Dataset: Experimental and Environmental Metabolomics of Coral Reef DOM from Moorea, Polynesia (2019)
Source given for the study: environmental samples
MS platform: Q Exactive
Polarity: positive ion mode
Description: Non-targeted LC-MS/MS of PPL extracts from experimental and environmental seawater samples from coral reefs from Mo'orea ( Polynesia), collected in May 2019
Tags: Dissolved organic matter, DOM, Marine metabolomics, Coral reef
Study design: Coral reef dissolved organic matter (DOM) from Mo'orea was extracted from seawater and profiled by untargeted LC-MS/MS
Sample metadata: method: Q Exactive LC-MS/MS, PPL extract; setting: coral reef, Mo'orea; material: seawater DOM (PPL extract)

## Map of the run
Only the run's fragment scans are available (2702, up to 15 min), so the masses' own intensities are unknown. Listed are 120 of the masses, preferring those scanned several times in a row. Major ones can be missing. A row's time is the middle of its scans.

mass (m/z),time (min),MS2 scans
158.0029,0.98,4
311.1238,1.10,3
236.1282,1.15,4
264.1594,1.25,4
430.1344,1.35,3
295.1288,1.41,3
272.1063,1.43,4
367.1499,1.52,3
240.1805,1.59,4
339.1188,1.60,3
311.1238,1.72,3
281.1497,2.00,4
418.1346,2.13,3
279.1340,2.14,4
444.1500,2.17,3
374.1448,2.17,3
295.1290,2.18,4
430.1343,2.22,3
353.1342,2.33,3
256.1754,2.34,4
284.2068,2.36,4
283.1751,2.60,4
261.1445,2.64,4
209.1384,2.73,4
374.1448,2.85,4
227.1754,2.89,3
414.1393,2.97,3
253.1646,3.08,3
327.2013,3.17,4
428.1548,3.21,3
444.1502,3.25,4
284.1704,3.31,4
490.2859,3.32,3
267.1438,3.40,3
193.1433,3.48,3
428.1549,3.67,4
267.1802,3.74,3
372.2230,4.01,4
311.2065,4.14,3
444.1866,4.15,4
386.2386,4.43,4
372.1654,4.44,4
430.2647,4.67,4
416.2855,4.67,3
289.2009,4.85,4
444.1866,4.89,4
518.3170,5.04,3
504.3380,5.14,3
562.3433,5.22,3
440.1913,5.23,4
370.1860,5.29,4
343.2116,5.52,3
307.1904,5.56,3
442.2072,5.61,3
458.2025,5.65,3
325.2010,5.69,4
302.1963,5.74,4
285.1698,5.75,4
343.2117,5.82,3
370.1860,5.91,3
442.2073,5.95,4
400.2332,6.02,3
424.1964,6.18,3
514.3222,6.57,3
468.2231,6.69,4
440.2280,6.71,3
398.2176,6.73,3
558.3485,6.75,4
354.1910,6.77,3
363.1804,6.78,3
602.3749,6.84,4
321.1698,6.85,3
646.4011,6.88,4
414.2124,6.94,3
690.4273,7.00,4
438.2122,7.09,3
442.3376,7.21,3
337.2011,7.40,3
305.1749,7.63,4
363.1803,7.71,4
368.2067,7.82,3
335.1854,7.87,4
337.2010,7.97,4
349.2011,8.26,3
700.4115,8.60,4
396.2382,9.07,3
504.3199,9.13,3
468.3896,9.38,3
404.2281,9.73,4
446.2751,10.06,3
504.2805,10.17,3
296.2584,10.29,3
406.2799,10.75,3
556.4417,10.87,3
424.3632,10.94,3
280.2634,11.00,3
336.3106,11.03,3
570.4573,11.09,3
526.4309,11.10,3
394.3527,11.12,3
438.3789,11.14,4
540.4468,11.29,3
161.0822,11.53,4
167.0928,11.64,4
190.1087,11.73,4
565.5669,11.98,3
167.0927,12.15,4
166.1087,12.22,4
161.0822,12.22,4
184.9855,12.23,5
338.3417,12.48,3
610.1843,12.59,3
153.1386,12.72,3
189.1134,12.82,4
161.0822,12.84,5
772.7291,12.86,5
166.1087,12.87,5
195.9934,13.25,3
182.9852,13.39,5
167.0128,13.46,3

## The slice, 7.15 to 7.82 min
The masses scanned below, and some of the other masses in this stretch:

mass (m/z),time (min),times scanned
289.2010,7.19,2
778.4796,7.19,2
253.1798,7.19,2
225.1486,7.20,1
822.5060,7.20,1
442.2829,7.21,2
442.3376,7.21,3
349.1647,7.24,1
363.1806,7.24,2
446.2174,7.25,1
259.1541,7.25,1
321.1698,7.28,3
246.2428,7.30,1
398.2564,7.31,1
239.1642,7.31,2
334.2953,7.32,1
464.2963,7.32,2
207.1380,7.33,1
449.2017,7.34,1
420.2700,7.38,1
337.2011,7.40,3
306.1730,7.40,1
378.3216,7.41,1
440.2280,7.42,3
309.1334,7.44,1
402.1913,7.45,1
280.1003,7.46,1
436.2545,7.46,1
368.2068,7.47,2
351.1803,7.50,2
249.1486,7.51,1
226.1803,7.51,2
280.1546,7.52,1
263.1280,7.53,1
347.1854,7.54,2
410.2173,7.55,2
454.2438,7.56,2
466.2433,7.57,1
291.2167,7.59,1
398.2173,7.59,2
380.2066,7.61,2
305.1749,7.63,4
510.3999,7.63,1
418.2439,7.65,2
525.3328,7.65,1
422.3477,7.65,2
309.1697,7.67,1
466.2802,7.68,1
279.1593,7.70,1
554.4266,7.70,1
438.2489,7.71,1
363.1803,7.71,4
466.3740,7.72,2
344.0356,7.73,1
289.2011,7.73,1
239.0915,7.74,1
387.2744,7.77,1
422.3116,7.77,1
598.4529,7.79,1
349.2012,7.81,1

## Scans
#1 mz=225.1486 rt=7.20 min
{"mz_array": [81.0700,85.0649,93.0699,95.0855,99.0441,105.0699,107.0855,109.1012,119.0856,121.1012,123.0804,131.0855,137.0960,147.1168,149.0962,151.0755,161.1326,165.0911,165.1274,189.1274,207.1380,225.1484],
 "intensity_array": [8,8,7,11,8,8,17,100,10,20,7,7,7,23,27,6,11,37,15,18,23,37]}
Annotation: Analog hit: 7-methylidene-10-oxo-4-propan-2-ylundec-5-enoic acid | C=C(C=CC(CCC(=O)O)C(C)C)CCC(C)=O | [M+H]+ | delta -28.0313 | -C2H4. So [M+H]+ of C13H20O3. The formula is firmer than the structure.
Peak assignments: m/z 225.1484 C13H21O3+ precursor | m/z 207.1380 C13H19O2+ | m/z 189.1274 C13H17O+ | m/z 165.1274 C11H17O+ | m/z 165.0911 C10H13O2+ | m/z 161.1326 C12H17+ | m/z 151.0755 C9H11O2+ | m/z 149.0962 C10H13O+ | m/z 147.1168 C11H15+ | m/z 137.0960 C9H13O+ | m/z 131.0855 C10H11+ | m/z 123.0804 C8H11O+ | m/z 121.1012 C9H13+ | m/z 119.0856 C9H11+ | m/z 109.1012 C8H13+ | m/z 107.0855 C8H11+ | m/z 105.0699 C8H9+ | m/z 99.0441 C5H7O2+ | m/z 95.0855 C7H11+ | m/z 93.0699 C7H9+ | m/z 85.0649 C5H9O+ | m/z 81.0700 C6H9+

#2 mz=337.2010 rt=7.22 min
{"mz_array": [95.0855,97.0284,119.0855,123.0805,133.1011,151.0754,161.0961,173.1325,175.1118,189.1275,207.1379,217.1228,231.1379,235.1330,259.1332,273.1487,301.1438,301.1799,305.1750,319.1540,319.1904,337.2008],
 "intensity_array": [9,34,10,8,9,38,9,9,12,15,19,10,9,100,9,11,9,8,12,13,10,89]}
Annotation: The ion is C19H29O5+.
Peak assignments: m/z 337.2008 C19H29O5+ precursor | m/z 319.1904 C19H27O4+ | m/z 305.1750 C18H25O4+ | m/z 301.1799 C19H25O3+ | m/z 273.1487 C17H21O3+ | m/z 259.1332 C16H19O3+ | m/z 235.1330 C14H19O3+ | m/z 231.1379 C15H19O2+ | m/z 217.1228 C14H17O2+ | m/z 207.1379 C13H19O2+ | m/z 189.1275 C13H17O+ | m/z 175.1118 C12H15O+ | m/z 173.1325 C13H17+ | m/z 161.0961 C11H13O+ | m/z 151.0754 C9H11O2+ | m/z 133.1011 C10H13+ | m/z 123.0805 C8H11O+ | m/z 119.0855 C9H11+ | m/z 97.0284 C5H5O2+ | m/z 95.0855 C7H11+

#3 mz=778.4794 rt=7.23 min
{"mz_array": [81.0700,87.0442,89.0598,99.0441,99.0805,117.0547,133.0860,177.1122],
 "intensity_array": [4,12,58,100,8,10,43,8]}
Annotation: C35H72NO17+; most likely C35H68O17 as [M+NH4]+. No structure assigned.
Peak assignments: m/z 177.1122 C8H17O4+ | m/z 133.0860 C6H13O3+ | m/z 117.0547 C5H9O3+ | m/z 99.0805 C6H11O+ | m/z 99.0441 C5H7O2+ | m/z 89.0598 C4H9O2+ | m/z 87.0442 C4H7O2+ | m/z 81.0700 C6H9+
Possible structures for C35H68O17 [M+NH4]+ (probability): C#CCOCCOCCOCCOCCOCCOCCOCCOCCOCCOCCOCCOCCOCCOCCOCCOCCO: 0.16 | none of these: 0.84

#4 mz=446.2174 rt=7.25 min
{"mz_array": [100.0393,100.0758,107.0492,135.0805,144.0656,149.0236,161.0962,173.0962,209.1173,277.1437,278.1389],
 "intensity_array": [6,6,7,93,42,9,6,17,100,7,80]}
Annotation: The ion is C24H32NO7+.
Peak assignments: m/z 278.1389 C15H20NO4+ | m/z 277.1437 C16H21O4+ | m/z 209.1173 C12H17O3+ | m/z 173.0962 C12H13O+ | m/z 161.0962 C11H13O+ | m/z 149.0236 C8H5O3+ | m/z 144.0656 C6H10NO3+ | m/z 135.0805 C9H11O+ | m/z 107.0492 C7H7O+ | m/z 100.0758 C5H10NO+ | m/z 100.0393 C4H6NO2+

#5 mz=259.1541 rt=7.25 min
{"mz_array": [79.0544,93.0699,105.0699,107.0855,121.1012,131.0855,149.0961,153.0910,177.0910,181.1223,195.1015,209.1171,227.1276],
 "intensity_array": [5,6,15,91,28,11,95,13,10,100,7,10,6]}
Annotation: C13H23O5+; most likely C13H22O5 as [M+H]+. No structure assigned.
Peak assignments: m/z 227.1276 C12H19O4+ | m/z 209.1171 C12H17O3+ | m/z 195.1015 C11H15O3+ | m/z 181.1223 C11H17O2+ | m/z 177.0910 C11H13O2+ | m/z 153.0910 C9H13O2+ | m/z 149.0961 C10H13O+ | m/z 131.0855 C10H11+ | m/z 121.1012 C9H13+ | m/z 107.0855 C8H11+ | m/z 105.0699 C8H9+ | m/z 93.0699 C7H9+ | m/z 79.0544 C6H7+

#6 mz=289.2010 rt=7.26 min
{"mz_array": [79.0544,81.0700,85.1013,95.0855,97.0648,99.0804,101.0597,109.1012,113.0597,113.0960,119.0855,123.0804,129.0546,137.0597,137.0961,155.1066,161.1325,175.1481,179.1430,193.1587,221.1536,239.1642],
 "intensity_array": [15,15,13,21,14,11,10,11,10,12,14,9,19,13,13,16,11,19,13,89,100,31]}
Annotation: C15H29O5+; most likely C15H28O5 as [M+H]+. No structure assigned.
Peak assignments: m/z 239.1642 C14H23O3+ | m/z 221.1536 C14H21O2+ | m/z 193.1587 C13H21O+ | m/z 179.1430 C12H19O+ | m/z 175.1481 C13H19+ | m/z 161.1325 C12H17+ | m/z 155.1066 C9H15O2+ | m/z 137.0961 C9H13O+ | m/z 137.0597 C8H9O2+ | m/z 129.0546 C6H9O3+ | m/z 123.0804 C8H11O+ | m/z 119.0855 C9H11+ | m/z 113.0960 C7H13O+ | m/z 113.0597 C6H9O2+ | m/z 109.1012 C8H13+ | m/z 101.0597 C5H9O2+ | m/z 99.0804 C6H11O+ | m/z 97.0648 C6H9O+ | m/z 95.0855 C7H11+ | m/z 85.1013 C6H13+ | m/z 81.0700 C6H9+ | m/z 79.0544 C6H7+

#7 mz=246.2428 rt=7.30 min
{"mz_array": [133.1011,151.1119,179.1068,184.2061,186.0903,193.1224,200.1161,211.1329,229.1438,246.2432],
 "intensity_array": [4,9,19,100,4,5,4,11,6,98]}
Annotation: C14H32NO2+; most likely C14H31NO2 as [M+H]+. No structure assigned. This scan alone may not settle the call.
Peak assignments: m/z 246.2432 C14H32NO2+ precursor | m/z 184.2061 C12H26N+
Possible structures (probability): Myristic acid, CCCCCCCCCCCCCC(=O)O as [M+NH4]+: 0.14 | 2-(12-aminododecoxy)ethanol, NCCCCCCCCCCCCOCCO as [M+H]+: 0.03 | 3-(undecylamino)propane-1,2-diol, CCCCCCCCCCCNCC(O)CO as [M+H]+: 0.03 | none of these: 0.80

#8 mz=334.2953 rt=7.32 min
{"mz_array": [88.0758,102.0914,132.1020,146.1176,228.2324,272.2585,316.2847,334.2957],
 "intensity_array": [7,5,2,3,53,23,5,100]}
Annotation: The ion is C18H40NO4+.
Peak assignments: m/z 334.2957 C18H40NO4+ precursor | m/z 316.2847 C18H38NO3+ | m/z 272.2585 C16H34NO2+ | m/z 228.2324 C14H30NO+ | m/z 146.1176 C7H16NO2+ | m/z 132.1020 C6H14NO2+ | m/z 102.0914 C5H12NO+ | m/z 88.0758 C4H10NO+

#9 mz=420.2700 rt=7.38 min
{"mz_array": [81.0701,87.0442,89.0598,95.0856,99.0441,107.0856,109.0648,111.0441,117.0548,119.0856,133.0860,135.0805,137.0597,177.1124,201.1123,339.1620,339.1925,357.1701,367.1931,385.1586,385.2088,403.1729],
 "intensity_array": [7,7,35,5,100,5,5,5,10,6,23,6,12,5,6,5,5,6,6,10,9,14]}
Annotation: By mass alone: 137.0597 C8H9O2+, 135.0805 C9H11O+, 133.0860 C6H13O3+, 119.0856 C9H11+, 117.0548 C5H9O3+, 111.0441 C6H7O2+, 99.0441 C5H7O2+, 95.0856 C7H11+, 89.0598 C4H9O2+, 87.0442 C4H7O2+, 81.0701 C6H9+. Possible markers: 133.0860 (polyethylene glycol unit), 89.0598 (polyethylene glycol unit).

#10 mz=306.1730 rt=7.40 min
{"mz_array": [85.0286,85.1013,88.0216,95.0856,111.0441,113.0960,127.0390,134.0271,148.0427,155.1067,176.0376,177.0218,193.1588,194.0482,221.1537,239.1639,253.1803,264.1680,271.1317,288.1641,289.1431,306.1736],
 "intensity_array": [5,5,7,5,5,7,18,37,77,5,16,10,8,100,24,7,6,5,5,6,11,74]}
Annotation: Formula C14H27NO4S ([M+H]+), rings plus double bonds: 2. No structure assigned.
Peak assignments: m/z 306.1736 C14H28NO4S+ precursor | m/z 239.1639 C14H23O3+ | m/z 221.1537 C14H21O2+ | m/z 194.0482 C6H12NO4S+ | m/z 193.1588 C13H21O+ | m/z 177.0218 C6H9O4S+ | m/z 176.0376 C6H10NO3S+ | m/z 155.1067 C9H15O2+ | m/z 148.0427 C5H10NO2S+ | m/z 134.0271 C4H8NO2S+ | m/z 127.0390 C6H7O3+ | m/z 113.0960 C7H13O+ | m/z 111.0441 C6H7O2+ | m/z 95.0856 C7H11+ | m/z 88.0216 C3H6NS+ | m/z 85.1013 C6H13+ | m/z 85.0286 C4H5O2+

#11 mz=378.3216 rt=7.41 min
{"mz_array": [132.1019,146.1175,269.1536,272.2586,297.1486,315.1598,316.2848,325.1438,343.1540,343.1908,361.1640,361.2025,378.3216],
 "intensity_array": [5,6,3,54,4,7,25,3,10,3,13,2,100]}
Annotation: Tentatively CCCCCCCCCCN(CCOCCO)CCOCCOCCO or a related isomer (C20H43NO5, [M+H]+).
Peak assignments: m/z 378.3216 C20H44NO5+ precursor | m/z 316.2848 C18H38NO3+ | m/z 272.2586 C16H34NO2+ | m/z 146.1175 C7H16NO2+ | m/z 132.1019 C6H14NO2+

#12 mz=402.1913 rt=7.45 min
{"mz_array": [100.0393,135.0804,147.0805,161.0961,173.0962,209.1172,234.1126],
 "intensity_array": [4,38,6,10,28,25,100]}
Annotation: The ion is C22H28NO6+.
Peak assignments: m/z 234.1126 C13H16NO3+ | m/z 209.1172 C12H17O3+ | m/z 173.0962 C12H13O+ | m/z 161.0961 C11H13O+ | m/z 147.0805 C10H11O+ | m/z 135.0804 C9H11O+ | m/z 100.0393 C4H6NO2+

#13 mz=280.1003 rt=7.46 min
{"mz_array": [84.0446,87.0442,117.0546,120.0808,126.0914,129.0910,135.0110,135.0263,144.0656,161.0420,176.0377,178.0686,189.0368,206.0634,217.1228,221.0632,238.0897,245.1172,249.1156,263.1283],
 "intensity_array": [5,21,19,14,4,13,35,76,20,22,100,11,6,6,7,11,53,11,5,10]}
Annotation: C14H18NO3S+; most likely C14H17NO3S as [M+H]+. No structure assigned. Likely class: Carboxylic acids and derivatives.
Peak assignments: m/z 238.0897 C12H16NO2S+ | m/z 221.0632 C12H13O2S+ | m/z 217.1228 C14H17O2+ | m/z 206.0634 C11H12NOS+ | m/z 189.0368 C11H9OS+ | m/z 178.0686 C10H12NS+ | m/z 176.0377 C6H10NO3S+ | m/z 161.0420 C10H9S+ | m/z 144.0656 C6H10NO3+ | m/z 135.0263 C8H7S+ | m/z 135.0110 C4H7O3S+ | m/z 129.0910 C7H13O2+ | m/z 126.0914 C7H12NO+ | m/z 120.0808 C8H10N+ | m/z 117.0546 C5H9O3+ | m/z 87.0442 C4H7O2+ | m/z 84.0446 C4H6NO+

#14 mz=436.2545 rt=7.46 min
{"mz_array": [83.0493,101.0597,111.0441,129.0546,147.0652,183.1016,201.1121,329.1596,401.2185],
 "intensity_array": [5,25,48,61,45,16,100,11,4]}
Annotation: Tentatively (AA-BD)2 linear, O=C(O)CCCCC(=O)OCCCCOC(=O)CCCCC(=O)OCCCCO (C20H34O9, [M+NH4]+).
Peak assignments: m/z 201.1121 C10H17O4+ | m/z 183.1016 C10H15O3+ | m/z 147.0652 C6H11O4+ | m/z 129.0546 C6H9O3+ | m/z 111.0441 C6H7O2+ | m/z 101.0597 C5H9O2+ | m/z 83.0493 C5H7O+
Possible structures for C20H34O9 [M+NH4]+ (probability): (AA-BD)2 linear, O=C(O)CCCCC(=O)OCCCCOC(=O)CCCCC(=O)OCCCCO: 0.63 | none of these: 0.37

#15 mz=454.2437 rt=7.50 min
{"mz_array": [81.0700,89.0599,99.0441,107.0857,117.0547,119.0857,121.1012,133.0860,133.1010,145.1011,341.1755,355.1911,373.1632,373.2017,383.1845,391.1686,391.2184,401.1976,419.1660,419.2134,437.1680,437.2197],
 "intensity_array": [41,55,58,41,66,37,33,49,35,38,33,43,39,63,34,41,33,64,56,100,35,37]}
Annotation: C23H36NO8+; most likely C23H32O8 as [M+NH4]+. No structure assigned.
Peak assignments: m/z 383.1845 C23H27O5+ | m/z 373.2017 C22H29O5+ | m/z 355.1911 C22H27O4+ | m/z 341.1755 C21H25O4+ | m/z 145.1011 C11H13+ | m/z 133.1010 C10H13+ | m/z 133.0860 C6H13O3+ | m/z 121.1012 C9H13+ | m/z 119.0857 C9H11+ | m/z 117.0547 C5H9O3+ | m/z 107.0857 C8H11+ | m/z 99.0441 C5H7O2+ | m/z 89.0599 C4H9O2+ | m/z 81.0700 C6H9+

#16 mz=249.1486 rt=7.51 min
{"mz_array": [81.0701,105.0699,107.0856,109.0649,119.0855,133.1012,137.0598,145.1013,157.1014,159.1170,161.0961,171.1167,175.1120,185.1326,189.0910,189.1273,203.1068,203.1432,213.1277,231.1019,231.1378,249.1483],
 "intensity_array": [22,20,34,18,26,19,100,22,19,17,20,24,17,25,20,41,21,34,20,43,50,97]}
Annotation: C15H21O3+; most likely C15H20O3 as [M+H]+. No structure assigned.
Peak assignments: m/z 249.1483 C15H21O3+ precursor | m/z 231.1378 C15H19O2+ | m/z 213.1277 C15H17O+ | m/z 203.1432 C14H19O+ | m/z 203.1068 C13H15O2+ | m/z 189.1273 C13H17O+ | m/z 189.0910 C12H13O2+ | m/z 185.1326 C14H17+ | m/z 175.1120 C12H15O+ | m/z 171.1167 C13H15+ | m/z 161.0961 C11H13O+ | m/z 159.1170 C12H15+ | m/z 157.1014 C12H13+ | m/z 145.1013 C11H13+ | m/z 137.0598 C8H9O2+ | m/z 133.1012 C10H13+ | m/z 119.0855 C9H11+ | m/z 109.0649 C7H9O+ | m/z 107.0856 C8H11+ | m/z 105.0699 C8H9+ | m/z 81.0701 C6H9+

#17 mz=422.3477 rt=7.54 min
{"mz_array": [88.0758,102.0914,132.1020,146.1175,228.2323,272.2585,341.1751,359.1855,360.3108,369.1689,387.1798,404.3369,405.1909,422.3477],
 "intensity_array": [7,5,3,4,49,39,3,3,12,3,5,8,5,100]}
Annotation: Ion formula probably C22H48NO6+.
Peak assignments: m/z 422.3477 C22H48NO6+ precursor | m/z 404.3369 C22H46NO5+ | m/z 360.3108 C20H42NO4+ | m/z 272.2585 C16H34NO2+ | m/z 228.2323 C14H30NO+ | m/z 146.1175 C7H16NO2+ | m/z 132.1020 C6H14NO2+ | m/z 102.0914 C5H12NO+ | m/z 88.0758 C4H10NO+

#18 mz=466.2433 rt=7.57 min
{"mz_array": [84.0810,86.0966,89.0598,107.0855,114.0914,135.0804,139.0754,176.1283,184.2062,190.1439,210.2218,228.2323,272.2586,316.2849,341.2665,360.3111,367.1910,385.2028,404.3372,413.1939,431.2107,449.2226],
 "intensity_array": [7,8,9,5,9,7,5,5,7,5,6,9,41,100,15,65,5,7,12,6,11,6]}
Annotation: Ion formula probably C24H36NO8+.

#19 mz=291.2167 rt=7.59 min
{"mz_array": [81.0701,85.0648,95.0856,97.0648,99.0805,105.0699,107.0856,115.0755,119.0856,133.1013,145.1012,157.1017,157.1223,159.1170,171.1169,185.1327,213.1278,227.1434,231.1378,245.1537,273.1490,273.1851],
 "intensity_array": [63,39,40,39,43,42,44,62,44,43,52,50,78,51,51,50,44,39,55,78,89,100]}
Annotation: Ion formula probably C15H31O5+. This scan alone may not settle the call.
Peak assignments: m/z 159.1170 C12H15+ | m/z 157.1223 C9H17O2+ | m/z 157.1017 C12H13+ | m/z 145.1012 C11H13+ | m/z 133.1013 C10H13+ | m/z 119.0856 C9H11+ | m/z 115.0755 C6H11O2+ | m/z 107.0856 C8H11+ | m/z 105.0699 C8H9+ | m/z 99.0805 C6H11O+ | m/z 97.0648 C6H9O+ | m/z 95.0856 C7H11+ | m/z 85.0648 C5H9O+ | m/z 81.0701 C6H9+

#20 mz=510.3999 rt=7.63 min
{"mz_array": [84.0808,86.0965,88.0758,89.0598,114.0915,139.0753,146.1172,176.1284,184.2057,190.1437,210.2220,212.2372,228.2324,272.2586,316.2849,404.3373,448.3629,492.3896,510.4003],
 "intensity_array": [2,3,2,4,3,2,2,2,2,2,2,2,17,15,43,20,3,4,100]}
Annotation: C26H56NO8+; most likely C26H55NO8 as [M+H]+. No structure assigned. This scan alone may not settle the call.
Peak assignments: m/z 510.4003 C26H56NO8+ precursor | m/z 492.3896 C26H54NO7+ | m/z 448.3629 C24H50NO6+ | m/z 404.3373 C22H46NO5+ | m/z 316.2849 C18H38NO3+ | m/z 272.2586 C16H34NO2+ | m/z 228.2324 C14H30NO+ | m/z 212.2372 C14H30N+ | m/z 210.2220 C14H28N+ | m/z 190.1437 C9H20NO3+ | m/z 184.2057 C12H26N+ | m/z 176.1284 C8H18NO3+ | m/z 146.1172 C7H16NO2+ | m/z 139.0753 C8H11O2+ | m/z 114.0915 C6H12NO+ | m/z 89.0598 C4H9O2+ | m/z 88.0758 C4H10NO+ | m/z 86.0965 C5H12N+ | m/z 84.0808 C5H10N+
Possible structures for C26H55NO8 [M+H]+ (probability): CCCCCCCCCCN(CCOCCOCCOCCO)CCOCCOCCOCCO: 0.36 | none of these: 0.64

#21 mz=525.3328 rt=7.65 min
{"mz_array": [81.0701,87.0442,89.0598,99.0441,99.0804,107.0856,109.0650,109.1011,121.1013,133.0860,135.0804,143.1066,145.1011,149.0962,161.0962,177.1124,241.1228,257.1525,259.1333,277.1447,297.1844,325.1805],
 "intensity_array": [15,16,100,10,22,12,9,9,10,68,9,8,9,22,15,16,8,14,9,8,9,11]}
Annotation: By mass alone: 149.0962 C10H13O+, 145.1011 C11H13+, 143.1066 C8H15O2+, 135.0804 C9H11O+, 133.0860 C6H13O3+, 121.1013 C9H13+, 109.1011 C8H13+, 109.0650 C7H9O+, 107.0856 C8H11+, 99.0804 C6H11O+, 99.0441 C5H7O2+, 89.0598 C4H9O2+, 87.0442 C4H7O2+, 81.0701 C6H9+. Possible markers: 133.0860 (polyethylene glycol unit), 89.0598 (polyethylene glycol unit).

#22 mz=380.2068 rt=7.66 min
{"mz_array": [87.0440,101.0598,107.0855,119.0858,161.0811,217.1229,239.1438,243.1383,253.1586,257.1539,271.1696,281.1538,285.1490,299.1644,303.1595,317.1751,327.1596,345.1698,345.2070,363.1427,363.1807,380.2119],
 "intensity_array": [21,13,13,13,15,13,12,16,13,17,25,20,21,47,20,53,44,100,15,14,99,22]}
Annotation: C20H30NO6+; most likely C20H26O6 as [M+NH4]+. No structure assigned.
Peak assignments: m/z 363.1807 C20H27O6+ | m/z 345.1698 C20H25O5+ | m/z 327.1596 C20H23O4+ | m/z 317.1751 C19H25O4+ | m/z 303.1595 C18H23O4+ | m/z 299.1644 C19H23O3+ | m/z 285.1490 C18H21O3+ | m/z 281.1538 C19H21O2+ | m/z 271.1696 C18H23O2+ | m/z 257.1539 C17H21O2+ | m/z 253.1586 C18H21O+ | m/z 243.1383 C16H19O2+ | m/z 239.1438 C17H19O+ | m/z 217.1229 C14H17O2+ | m/z 161.0811 C7H13O4+ | m/z 119.0858 C9H11+ | m/z 107.0855 C8H11+ | m/z 101.0598 C5H9O2+ | m/z 87.0440 C4H7O2+

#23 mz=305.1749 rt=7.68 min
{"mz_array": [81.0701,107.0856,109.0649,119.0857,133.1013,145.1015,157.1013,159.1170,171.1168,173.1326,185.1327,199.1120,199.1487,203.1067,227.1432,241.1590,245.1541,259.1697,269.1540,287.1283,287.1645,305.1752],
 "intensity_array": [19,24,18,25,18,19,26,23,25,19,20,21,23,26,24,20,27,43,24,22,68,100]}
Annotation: The ion is C18H25O4+.
Peak assignments: m/z 305.1752 C18H25O4+ precursor | m/z 287.1645 C18H23O3+ | m/z 269.1540 C18H21O2+ | m/z 259.1697 C17H23O2+ | m/z 245.1541 C16H21O2+ | m/z 241.1590 C17H21O+ | m/z 227.1432 C16H19O+ | m/z 203.1067 C13H15O2+ | m/z 199.1487 C15H19+ | m/z 199.1120 C14H15O+ | m/z 185.1327 C14H17+ | m/z 173.1326 C13H17+ | m/z 171.1168 C13H15+ | m/z 159.1170 C12H15+ | m/z 157.1013 C12H13+ | m/z 145.1015 C11H13+ | m/z 133.1013 C10H13+ | m/z 119.0857 C9H11+ | m/z 109.0649 C7H9O+ | m/z 107.0856 C8H11+ | m/z 81.0701 C6H9+

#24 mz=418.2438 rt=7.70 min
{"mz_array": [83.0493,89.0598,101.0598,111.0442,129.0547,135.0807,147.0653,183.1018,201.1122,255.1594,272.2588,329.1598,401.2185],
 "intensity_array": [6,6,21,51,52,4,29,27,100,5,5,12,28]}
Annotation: The ion is C20H36NO8+.
Peak assignments: m/z 329.1598 C16H25O7+ | m/z 272.2588 C16H34NO2+ | m/z 255.1594 C14H23O4+ | m/z 201.1122 C10H17O4+ | m/z 183.1018 C10H15O3+ | m/z 147.0653 C6H11O4+ | m/z 135.0807 C9H11O+ | m/z 129.0547 C6H9O3+ | m/z 111.0442 C6H7O2+ | m/z 101.0598 C5H9O2+ | m/z 89.0598 C4H9O2+ | m/z 83.0493 C5H7O+

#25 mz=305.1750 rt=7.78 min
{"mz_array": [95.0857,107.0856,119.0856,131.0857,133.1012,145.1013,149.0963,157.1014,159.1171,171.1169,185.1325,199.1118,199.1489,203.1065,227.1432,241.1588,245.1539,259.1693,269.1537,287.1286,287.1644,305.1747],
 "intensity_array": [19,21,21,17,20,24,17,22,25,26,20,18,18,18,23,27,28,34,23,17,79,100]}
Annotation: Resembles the [M+H]+ spectrum of parthenolide (C=C1C(=O)OC2C1CCC(C)=CCCC1(C)OC21, m/z 249.1485); the precursor differs by +C3H4O. So [M+H]+ of C18H24O4. The link is tentative.
Peak assignments: m/z 305.1747 C18H25O4+ precursor | m/z 287.1644 C18H23O3+ | m/z 269.1537 C18H21O2+ | m/z 259.1693 C17H23O2+ | m/z 245.1539 C16H21O2+ | m/z 241.1588 C17H21O+ | m/z 227.1432 C16H19O+ | m/z 203.1065 C13H15O2+ | m/z 199.1118 C14H15O+ | m/z 185.1325 C14H17+ | m/z 171.1169 C13H15+ | m/z 159.1171 C12H15+ | m/z 157.1014 C12H13+ | m/z 149.0963 C10H13O+ | m/z 145.1013 C11H13+ | m/z 133.1012 C10H13+ | m/z 131.0857 C10H11+ | m/z 119.0856 C9H11+ | m/z 107.0856 C8H11+ | m/z 95.0857 C7H11+

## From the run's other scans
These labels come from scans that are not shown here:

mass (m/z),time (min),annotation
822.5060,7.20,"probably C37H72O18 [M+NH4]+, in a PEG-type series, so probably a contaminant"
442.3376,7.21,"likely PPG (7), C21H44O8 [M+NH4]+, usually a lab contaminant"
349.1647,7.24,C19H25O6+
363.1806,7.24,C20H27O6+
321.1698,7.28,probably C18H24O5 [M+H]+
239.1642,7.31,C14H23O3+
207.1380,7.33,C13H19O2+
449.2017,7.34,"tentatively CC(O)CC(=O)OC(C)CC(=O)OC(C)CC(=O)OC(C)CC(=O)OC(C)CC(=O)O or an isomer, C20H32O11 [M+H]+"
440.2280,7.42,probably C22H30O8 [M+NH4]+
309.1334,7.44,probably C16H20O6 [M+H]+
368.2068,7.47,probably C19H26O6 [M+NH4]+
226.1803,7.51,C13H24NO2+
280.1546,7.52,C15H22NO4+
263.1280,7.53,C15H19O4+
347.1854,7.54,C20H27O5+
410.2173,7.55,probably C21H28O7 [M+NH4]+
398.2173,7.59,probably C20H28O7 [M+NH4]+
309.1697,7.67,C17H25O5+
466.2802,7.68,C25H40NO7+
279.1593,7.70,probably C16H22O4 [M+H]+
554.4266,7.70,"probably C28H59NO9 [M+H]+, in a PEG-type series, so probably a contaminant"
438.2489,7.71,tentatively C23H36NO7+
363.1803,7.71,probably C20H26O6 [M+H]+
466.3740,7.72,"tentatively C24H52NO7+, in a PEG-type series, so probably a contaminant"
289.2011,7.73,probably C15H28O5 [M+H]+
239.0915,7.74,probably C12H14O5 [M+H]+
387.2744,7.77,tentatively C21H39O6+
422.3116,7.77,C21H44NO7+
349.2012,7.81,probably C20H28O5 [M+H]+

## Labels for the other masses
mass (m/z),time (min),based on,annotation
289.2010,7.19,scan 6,probably C15H28O5 [M+H]+
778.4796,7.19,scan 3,"probably C35H68O17 [M+NH4]+, in a PEG-type series, so probably a contaminant"
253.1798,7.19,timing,probably [M+H-2H2O]+ of the molecule that gives 289.2010 (C15H28O5)
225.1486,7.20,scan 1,probably C13H20O3 [M+H]+
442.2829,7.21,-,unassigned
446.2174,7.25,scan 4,C24H32NO7+
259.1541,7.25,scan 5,probably C13H22O5 [M+H]+
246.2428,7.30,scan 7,probably C14H31NO2 [M+H]+
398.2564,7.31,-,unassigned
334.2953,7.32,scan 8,"C18H40NO4+, in a PEG-type series, so probably a contaminant"
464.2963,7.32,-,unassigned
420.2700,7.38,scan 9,unassigned
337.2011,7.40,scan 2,C19H29O5+
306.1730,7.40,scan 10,probably C14H27NO4S [M+H]+
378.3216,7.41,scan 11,"tentatively CCCCCCCCCCN(CCOCCO)CCOCCOCCO or an isomer, C20H43NO5 [M+H]+, usually a lab contaminant"
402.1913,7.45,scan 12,C22H28NO6+
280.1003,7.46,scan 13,probably C14H17NO3S [M+H]+
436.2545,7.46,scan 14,"tentatively (AA-BD)2 linear, C20H34O9 [M+NH4]+, usually a lab contaminant"
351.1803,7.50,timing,probably [M+H]+ of the molecule that gives 368.2068 (C19H26O6)
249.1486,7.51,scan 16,probably C15H20O3 [M+H]+
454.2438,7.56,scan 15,probably C23H32O8 [M+NH4]+
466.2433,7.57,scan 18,tentatively C24H36NO8+
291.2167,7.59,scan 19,tentatively C15H31O5+
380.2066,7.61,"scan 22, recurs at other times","probably C20H26O6 [M+NH4]+ (perhaps background, or a peak's tail)"
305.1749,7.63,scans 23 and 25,probably C18H24O4 [M+H]+
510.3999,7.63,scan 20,"probably C26H55NO8 [M+H]+, in a PEG-type series, so probably a contaminant"
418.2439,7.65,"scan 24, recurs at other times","C20H36NO8+ (perhaps background, or a peak's tail)"
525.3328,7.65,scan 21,unassigned
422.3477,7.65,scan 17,"tentatively C22H48NO6+, in a PEG-type series, so probably a contaminant"
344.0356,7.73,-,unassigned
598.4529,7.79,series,"probably an ethoxylated polymer, one of a series 44.026 Da apart in neutral mass"

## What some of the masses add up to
- At 7.19 min, 2 masses probably come from one molecule, C15H28O5: 289.2010 [M+H]+ and 253.1798 [M+H-2H2O]+.
- At 7.47 min, 2 masses probably come from one molecule, C19H26O6: 368.2068 [M+NH4]+ and 351.1803 [M+H]+.